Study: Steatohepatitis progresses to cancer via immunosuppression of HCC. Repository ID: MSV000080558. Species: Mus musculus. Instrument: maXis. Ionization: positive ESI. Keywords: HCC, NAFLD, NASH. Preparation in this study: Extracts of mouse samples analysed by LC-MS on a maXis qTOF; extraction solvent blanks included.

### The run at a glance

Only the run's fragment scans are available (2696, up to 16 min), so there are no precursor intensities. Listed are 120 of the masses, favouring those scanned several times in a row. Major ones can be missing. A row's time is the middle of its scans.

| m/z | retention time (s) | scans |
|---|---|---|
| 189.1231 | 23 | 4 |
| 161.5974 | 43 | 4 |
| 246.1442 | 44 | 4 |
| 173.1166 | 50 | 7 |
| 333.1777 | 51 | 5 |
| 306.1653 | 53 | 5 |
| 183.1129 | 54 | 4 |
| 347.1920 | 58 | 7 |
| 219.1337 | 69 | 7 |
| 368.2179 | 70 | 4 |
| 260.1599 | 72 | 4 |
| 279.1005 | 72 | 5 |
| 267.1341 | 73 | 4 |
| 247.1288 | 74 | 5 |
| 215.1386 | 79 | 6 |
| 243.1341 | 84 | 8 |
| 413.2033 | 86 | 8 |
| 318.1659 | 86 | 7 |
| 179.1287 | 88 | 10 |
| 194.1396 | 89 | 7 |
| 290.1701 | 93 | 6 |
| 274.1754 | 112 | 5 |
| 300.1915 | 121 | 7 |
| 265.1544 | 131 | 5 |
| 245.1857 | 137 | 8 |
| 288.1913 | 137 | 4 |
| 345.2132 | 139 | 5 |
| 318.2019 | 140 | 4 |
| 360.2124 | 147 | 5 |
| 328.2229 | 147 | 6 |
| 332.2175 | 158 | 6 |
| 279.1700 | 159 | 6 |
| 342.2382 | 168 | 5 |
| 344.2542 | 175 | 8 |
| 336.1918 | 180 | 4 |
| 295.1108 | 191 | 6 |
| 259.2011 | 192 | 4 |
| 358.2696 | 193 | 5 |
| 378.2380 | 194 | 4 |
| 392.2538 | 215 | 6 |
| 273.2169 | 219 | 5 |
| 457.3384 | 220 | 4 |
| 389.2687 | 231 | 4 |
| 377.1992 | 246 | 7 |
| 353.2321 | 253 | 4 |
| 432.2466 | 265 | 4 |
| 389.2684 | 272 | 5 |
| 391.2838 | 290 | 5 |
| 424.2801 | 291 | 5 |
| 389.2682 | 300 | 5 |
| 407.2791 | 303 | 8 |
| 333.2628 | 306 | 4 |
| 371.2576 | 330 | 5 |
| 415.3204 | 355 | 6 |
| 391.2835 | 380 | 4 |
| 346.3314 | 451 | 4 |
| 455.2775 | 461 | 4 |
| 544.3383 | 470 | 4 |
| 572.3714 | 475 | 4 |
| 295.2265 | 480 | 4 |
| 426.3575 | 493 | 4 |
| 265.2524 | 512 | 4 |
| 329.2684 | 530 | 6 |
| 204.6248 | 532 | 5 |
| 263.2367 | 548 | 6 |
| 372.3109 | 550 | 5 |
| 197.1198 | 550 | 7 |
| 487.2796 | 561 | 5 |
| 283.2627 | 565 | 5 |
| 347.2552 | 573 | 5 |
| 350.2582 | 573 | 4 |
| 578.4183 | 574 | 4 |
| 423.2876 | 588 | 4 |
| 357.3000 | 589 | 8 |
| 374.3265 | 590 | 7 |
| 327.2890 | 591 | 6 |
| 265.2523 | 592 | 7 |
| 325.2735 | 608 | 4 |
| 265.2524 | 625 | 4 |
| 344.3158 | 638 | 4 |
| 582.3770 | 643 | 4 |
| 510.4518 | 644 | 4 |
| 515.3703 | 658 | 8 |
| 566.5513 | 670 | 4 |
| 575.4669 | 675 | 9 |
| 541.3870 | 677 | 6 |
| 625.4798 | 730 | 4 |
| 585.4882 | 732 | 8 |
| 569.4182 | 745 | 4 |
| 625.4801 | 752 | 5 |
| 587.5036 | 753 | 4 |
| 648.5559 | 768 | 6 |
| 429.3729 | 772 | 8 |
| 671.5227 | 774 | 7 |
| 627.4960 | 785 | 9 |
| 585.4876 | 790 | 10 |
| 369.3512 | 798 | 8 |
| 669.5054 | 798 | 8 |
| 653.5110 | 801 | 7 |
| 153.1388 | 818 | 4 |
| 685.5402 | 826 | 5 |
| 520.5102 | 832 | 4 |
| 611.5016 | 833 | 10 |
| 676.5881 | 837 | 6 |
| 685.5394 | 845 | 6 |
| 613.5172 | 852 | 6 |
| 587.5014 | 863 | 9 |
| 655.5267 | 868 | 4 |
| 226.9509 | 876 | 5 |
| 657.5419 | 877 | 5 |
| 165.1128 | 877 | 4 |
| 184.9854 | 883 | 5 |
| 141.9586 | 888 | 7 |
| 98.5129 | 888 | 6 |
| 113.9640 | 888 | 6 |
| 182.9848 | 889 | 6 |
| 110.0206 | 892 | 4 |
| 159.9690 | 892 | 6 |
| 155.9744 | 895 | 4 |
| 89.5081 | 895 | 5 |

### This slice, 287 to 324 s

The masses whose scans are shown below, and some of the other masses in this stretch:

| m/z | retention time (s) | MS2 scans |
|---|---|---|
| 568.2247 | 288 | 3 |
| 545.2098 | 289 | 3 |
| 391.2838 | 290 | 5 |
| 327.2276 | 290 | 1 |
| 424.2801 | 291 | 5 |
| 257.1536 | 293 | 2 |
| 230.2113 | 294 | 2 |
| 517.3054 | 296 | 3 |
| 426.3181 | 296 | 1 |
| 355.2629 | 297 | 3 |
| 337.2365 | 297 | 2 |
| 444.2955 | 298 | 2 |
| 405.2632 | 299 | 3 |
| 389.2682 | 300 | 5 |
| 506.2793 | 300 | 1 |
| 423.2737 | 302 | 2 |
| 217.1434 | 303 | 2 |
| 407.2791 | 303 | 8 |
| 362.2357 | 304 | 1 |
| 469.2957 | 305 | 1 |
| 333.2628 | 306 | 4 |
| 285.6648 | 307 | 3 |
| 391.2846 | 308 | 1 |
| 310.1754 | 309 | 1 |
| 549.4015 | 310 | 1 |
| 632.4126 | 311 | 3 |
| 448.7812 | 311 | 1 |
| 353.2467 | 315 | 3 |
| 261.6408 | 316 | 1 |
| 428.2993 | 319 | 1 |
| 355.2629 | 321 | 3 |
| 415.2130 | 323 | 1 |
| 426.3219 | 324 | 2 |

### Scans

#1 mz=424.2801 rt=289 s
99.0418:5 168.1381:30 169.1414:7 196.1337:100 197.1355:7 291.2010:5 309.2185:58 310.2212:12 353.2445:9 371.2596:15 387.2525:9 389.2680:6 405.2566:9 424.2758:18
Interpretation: Likely formula C22H37N3O5 ([M+H]+, ion C22H38N3O5+). Estimated probability 0.93.
Peak assignments: 168.1381 = C10H18NO+; 196.1337 = C11H18NO2+; 309.2185 = C17H29N2O3+; 353.2445 = C19H33N2O4+

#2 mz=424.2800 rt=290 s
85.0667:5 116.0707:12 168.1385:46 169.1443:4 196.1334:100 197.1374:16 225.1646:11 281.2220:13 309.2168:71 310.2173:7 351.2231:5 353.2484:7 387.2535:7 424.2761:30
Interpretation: Likely formula C22H37N3O5 ([M+H]+, ion C22H38N3O5+). Estimated probability 0.93.
Peak assignments: 116.0707 = C5H10NO2+; 168.1385 = C10H18NO+; 196.1334 = C11H18NO2+; 225.1646 = C17H21+; 281.2220 = C16H29N2O2+; 309.2168 = C17H29N2O3+; 424.2761 = C22H38N3O5+ (precursor)

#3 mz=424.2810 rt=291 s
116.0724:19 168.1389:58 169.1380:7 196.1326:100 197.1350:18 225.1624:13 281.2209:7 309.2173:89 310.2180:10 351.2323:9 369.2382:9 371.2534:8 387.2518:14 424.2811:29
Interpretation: Likely formula C22H37N3O5 ([M+H]+, ion C22H38N3O5+). Estimated probability 0.93.
Peak assignments: 168.1389 = C10H18NO+; 196.1326 = C11H18NO2+; 309.2173 = C17H29N2O3+; 369.2382 = C19H33N2O5+; 371.2534 = C19H35N2O5+; 387.2518 = C22H33N3O3+•; 424.2811 = C22H38N3O5+ (precursor)

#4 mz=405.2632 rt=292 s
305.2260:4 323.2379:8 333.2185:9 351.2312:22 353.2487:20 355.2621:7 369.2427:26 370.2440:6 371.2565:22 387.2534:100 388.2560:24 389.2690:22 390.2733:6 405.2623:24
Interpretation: Likely formula C24H36O5 ([M+H]+, ion C24H37O5+). Estimated probability 0.75.
Candidates for C24H36O5 [M+H]+, with the chance of each: 3alpha-Hydroxy-1,7-dioxo-5beta-cholan-24-oic Acid, CC(CCC(=O)O)C1CCC2C3C(=O)CC4CC(O)CC(=O)C4(C)C3CCC12C 0.05; CC(CCC(=O)O)C1CCC2C3C(=O)C(O)C4CC(=O)CCC4(C)C3CCC12C 0.05; not listed 0.90
Peak assignments: 305.2260 = C23H29+; 323.2379 = C23H31O+; 351.2312 = C24H31O2+; 369.2427 = C24H33O3+; 387.2534 = C24H35O4+; 405.2623 = C24H37O5+ (precursor)

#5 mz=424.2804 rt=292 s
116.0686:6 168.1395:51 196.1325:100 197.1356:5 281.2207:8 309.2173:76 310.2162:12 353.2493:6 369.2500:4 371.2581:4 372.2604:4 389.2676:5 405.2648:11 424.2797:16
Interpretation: Likely formula C22H37N3O5 ([M+H]+, ion C22H38N3O5+). Estimated probability 0.93.
Peak assignments: 196.1325 = C11H18NO2+; 309.2173 = C17H29N2O3+; 310.2162 = C21H28NO+; 424.2797 = C22H38N3O5+ (precursor)

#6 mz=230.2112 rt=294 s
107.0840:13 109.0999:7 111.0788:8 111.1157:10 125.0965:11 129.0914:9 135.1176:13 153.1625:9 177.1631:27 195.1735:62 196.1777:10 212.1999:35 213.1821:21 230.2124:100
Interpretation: Composition C13H28NO2+; not identified further.

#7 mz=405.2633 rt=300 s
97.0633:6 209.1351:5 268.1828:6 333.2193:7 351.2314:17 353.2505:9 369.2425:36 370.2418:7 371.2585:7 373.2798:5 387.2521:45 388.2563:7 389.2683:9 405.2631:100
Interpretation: Composition C24H37O5+; not identified further. Estimated probability 1.00. Likely class: Steroids and steroid derivatives.
Peak assignments: 268.1828 = C19H24O+•; 351.2314 = C24H31O2+; 369.2425 = C24H33O3+; 387.2521 = C24H35O4+; 405.2631 = C24H37O5+ (precursor)

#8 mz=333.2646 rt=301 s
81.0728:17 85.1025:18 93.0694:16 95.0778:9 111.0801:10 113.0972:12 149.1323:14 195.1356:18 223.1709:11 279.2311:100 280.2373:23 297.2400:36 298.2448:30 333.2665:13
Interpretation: Composition C18H37O5+; not identified further. A better scan would help confirm this.

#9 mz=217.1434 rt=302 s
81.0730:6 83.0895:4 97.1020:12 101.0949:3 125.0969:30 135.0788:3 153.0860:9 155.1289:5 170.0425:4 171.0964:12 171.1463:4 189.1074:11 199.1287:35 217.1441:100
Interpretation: Likely formula C11H20O4 ([M+H]+, ion C11H21O4+).

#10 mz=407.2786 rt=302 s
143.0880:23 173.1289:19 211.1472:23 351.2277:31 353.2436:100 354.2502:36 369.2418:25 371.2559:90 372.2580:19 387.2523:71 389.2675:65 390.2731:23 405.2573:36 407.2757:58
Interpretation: Losses from the precursor: H2O to 389.2675. Low-mass fragments fit 173.1289 C8H17N2O2+. Formula: undetermined. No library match.

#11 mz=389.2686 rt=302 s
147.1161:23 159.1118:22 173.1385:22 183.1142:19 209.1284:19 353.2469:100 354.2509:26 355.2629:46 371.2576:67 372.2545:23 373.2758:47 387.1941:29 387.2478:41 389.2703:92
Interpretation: Composition C24H37O4+; not identified further.

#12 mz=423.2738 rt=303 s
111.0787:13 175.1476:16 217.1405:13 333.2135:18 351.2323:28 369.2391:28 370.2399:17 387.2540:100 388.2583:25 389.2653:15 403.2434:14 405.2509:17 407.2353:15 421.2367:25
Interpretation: Likely formula C24H38O6 ([M+H]+, ion C24H39O6+).

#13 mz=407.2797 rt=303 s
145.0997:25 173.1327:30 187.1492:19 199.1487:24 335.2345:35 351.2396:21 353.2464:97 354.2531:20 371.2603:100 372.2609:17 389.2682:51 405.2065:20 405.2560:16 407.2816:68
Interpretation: Likely formula C24H38O5 ([M+H]+, ion C24H39O5+).

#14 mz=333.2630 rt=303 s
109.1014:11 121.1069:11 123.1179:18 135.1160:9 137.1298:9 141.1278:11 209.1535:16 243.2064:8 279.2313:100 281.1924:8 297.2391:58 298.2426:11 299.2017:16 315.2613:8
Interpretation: Best ion formula, uncertain: C18H37O5+. Estimated probability 0.77.
Candidates for C18H36O5 [M+H]+, with the chance of each: Isophloionolic acid, O=C(O)CCCCCCCC(O)C(O)CCCCCCCCO 0.15; 9,10,12-trihydroxyoctadecanoic acid, CCCCCCC(O)CC(O)C(O)CCCCCCCC(=O)O 0.05; 9,10,13-trihydroxystearic acid, CCCCCC(O)CCC(O)C(O)CCCCCCCC(=O)O 0.04; 9,11,12-trihydroxyoctadecanoic acid, CCCCCCC(O)C(O)CC(O)CCCCCCCC(=O)O 0.03; not listed 0.73
Peak assignments: 109.1014 = C8H13+; 123.1179 = C9H15+; 135.1160 = C10H15+; 141.1278 = C9H17O+; 279.2313 = C18H31O2+

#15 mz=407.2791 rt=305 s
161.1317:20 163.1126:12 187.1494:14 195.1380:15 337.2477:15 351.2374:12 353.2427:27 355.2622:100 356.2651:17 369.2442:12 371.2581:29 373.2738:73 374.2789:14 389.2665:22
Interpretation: Composition C24H39O5+; not identified further.

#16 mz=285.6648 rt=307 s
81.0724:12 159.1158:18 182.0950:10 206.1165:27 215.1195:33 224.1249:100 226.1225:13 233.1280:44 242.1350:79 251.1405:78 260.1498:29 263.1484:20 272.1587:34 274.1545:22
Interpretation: Formula: undetermined. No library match.

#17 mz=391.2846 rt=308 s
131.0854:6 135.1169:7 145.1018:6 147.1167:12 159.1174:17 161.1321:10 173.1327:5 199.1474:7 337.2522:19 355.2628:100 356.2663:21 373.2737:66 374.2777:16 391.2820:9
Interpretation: Composition C24H39O4+; not identified further. Estimated probability 1.00.
Peak assignments: 131.0854 = C10H11+; 135.1169 = C10H15+; 145.1018 = C11H13+; 147.1167 = C11H15+; 159.1174 = C12H15+; 161.1321 = C12H17+; 173.1327 = C13H17+; 199.1474 = C15H19+; 337.2522 = C24H33O+; 355.2628 = C24H35O2+; 373.2737 = C24H37O3+; 391.2820 = C24H39O4+ (precursor)

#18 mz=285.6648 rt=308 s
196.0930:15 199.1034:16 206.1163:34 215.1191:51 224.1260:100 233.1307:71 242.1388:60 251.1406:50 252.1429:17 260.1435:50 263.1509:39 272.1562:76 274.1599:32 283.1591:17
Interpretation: Formula: undetermined. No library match.

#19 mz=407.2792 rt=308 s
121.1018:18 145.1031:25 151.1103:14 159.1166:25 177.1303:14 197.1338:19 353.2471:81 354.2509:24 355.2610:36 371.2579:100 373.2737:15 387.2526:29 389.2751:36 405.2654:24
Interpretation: Composition C24H39O5+; not identified further.

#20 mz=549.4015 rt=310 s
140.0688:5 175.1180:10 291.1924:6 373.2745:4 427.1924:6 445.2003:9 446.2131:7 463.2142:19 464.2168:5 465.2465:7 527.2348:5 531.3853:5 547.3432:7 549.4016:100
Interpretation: Formula: undetermined. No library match.

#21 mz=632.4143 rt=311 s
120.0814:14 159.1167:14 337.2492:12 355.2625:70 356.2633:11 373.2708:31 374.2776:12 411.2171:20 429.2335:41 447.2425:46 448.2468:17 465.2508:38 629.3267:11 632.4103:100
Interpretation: Low-mass fragments fit 159.1167 C12H15+, 120.0814 C8H10N+. Formula: undetermined. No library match.

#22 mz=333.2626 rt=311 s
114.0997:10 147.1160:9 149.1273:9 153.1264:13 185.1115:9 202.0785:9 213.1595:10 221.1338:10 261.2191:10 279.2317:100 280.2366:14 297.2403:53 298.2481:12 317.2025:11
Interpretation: Composition C18H37O5+; not identified further.

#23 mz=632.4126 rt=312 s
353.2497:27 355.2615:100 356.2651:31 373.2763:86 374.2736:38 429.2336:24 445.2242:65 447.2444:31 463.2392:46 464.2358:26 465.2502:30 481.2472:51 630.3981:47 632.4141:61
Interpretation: Best ion formula, uncertain: C36H58NO8+. A better scan would help confirm this.

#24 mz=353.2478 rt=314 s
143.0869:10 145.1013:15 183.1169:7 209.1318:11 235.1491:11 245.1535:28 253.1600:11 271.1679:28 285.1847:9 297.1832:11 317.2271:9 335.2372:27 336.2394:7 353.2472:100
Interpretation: Composition C24H33O2+; not identified further. Estimated probability 1.00.
Peak assignments: 145.1013 = C11H13+; 183.1169 = C14H15+; 209.1318 = C16H17+; 235.1491 = C18H19+; 245.1535 = C16H21O2+; 253.1600 = C18H21O+; 285.1847 = C19H25O2+; 317.2271 = C24H29+; 335.2372 = C24H31O+; 353.2472 = C24H33O2+ (precursor)

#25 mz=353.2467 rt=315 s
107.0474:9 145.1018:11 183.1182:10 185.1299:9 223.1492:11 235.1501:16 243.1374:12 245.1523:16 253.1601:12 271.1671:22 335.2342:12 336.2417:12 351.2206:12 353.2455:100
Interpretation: Low-mass fragments fit 145.1018 C11H13+. Formula: undetermined. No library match.

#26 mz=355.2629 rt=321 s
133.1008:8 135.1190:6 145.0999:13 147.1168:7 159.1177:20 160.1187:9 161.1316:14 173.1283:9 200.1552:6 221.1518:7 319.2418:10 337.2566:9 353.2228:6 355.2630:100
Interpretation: Composition C24H35O2+; not identified further. Possibly formed in the source.

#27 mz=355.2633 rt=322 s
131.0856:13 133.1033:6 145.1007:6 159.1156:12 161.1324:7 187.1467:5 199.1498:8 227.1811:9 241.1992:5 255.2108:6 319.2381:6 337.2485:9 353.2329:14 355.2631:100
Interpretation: Composition C24H35O2+; not identified further. Possibly formed in the source.

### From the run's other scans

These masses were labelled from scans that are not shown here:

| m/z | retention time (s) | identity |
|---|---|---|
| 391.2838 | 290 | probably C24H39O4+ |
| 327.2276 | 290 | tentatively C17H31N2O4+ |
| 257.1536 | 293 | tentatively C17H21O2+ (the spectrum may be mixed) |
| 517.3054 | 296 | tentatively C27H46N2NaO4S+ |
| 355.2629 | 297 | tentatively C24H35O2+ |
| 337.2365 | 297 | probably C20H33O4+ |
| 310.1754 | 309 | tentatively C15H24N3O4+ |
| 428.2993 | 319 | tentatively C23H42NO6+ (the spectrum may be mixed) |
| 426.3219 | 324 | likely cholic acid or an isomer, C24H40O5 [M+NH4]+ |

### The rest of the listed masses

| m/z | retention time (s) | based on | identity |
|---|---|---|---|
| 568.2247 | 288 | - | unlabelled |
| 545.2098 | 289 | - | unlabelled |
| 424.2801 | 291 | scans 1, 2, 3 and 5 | probably C22H37N3O5 [M+H]+ |
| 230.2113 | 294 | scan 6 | probably C13H28NO2+ |
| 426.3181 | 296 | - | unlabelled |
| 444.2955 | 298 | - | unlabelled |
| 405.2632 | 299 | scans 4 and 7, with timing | probably [M+H-H2O]+ of the molecule that gives 423.2737 (C24H38O6) |
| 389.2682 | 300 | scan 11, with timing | probably [M+H-H2O]+ of the molecule that gives 407.2791 (C24H38O5) |
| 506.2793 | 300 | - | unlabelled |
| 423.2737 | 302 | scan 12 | probably C24H38O6 [M+H]+ |
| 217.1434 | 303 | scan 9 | probably C11H20O4 [M+H]+ |
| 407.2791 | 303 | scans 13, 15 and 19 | probably C24H38O5 [M+H]+ |
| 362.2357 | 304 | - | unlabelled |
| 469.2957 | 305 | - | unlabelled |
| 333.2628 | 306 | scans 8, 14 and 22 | probably C18H37O5+ |
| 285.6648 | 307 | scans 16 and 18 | unlabelled |
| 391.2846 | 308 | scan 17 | C24H39O4+ |
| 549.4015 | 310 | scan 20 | unlabelled |
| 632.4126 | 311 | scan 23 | tentatively C36H58NO8+ |
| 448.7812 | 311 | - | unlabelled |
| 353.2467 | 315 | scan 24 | C24H33O2+ |
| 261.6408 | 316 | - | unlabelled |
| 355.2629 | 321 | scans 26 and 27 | probably C24H35O2+ |
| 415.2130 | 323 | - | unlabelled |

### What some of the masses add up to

- At 302 s, 2 masses probably come from one molecule, C24H38O6: 423.2737 [M+H]+ and 405.2632 [M+H-H2O]+.
- At 303 s, 2 masses probably come from one molecule, C24H38O5: 407.2791 [M+H]+ and 389.2682 [M+H-H2O]+.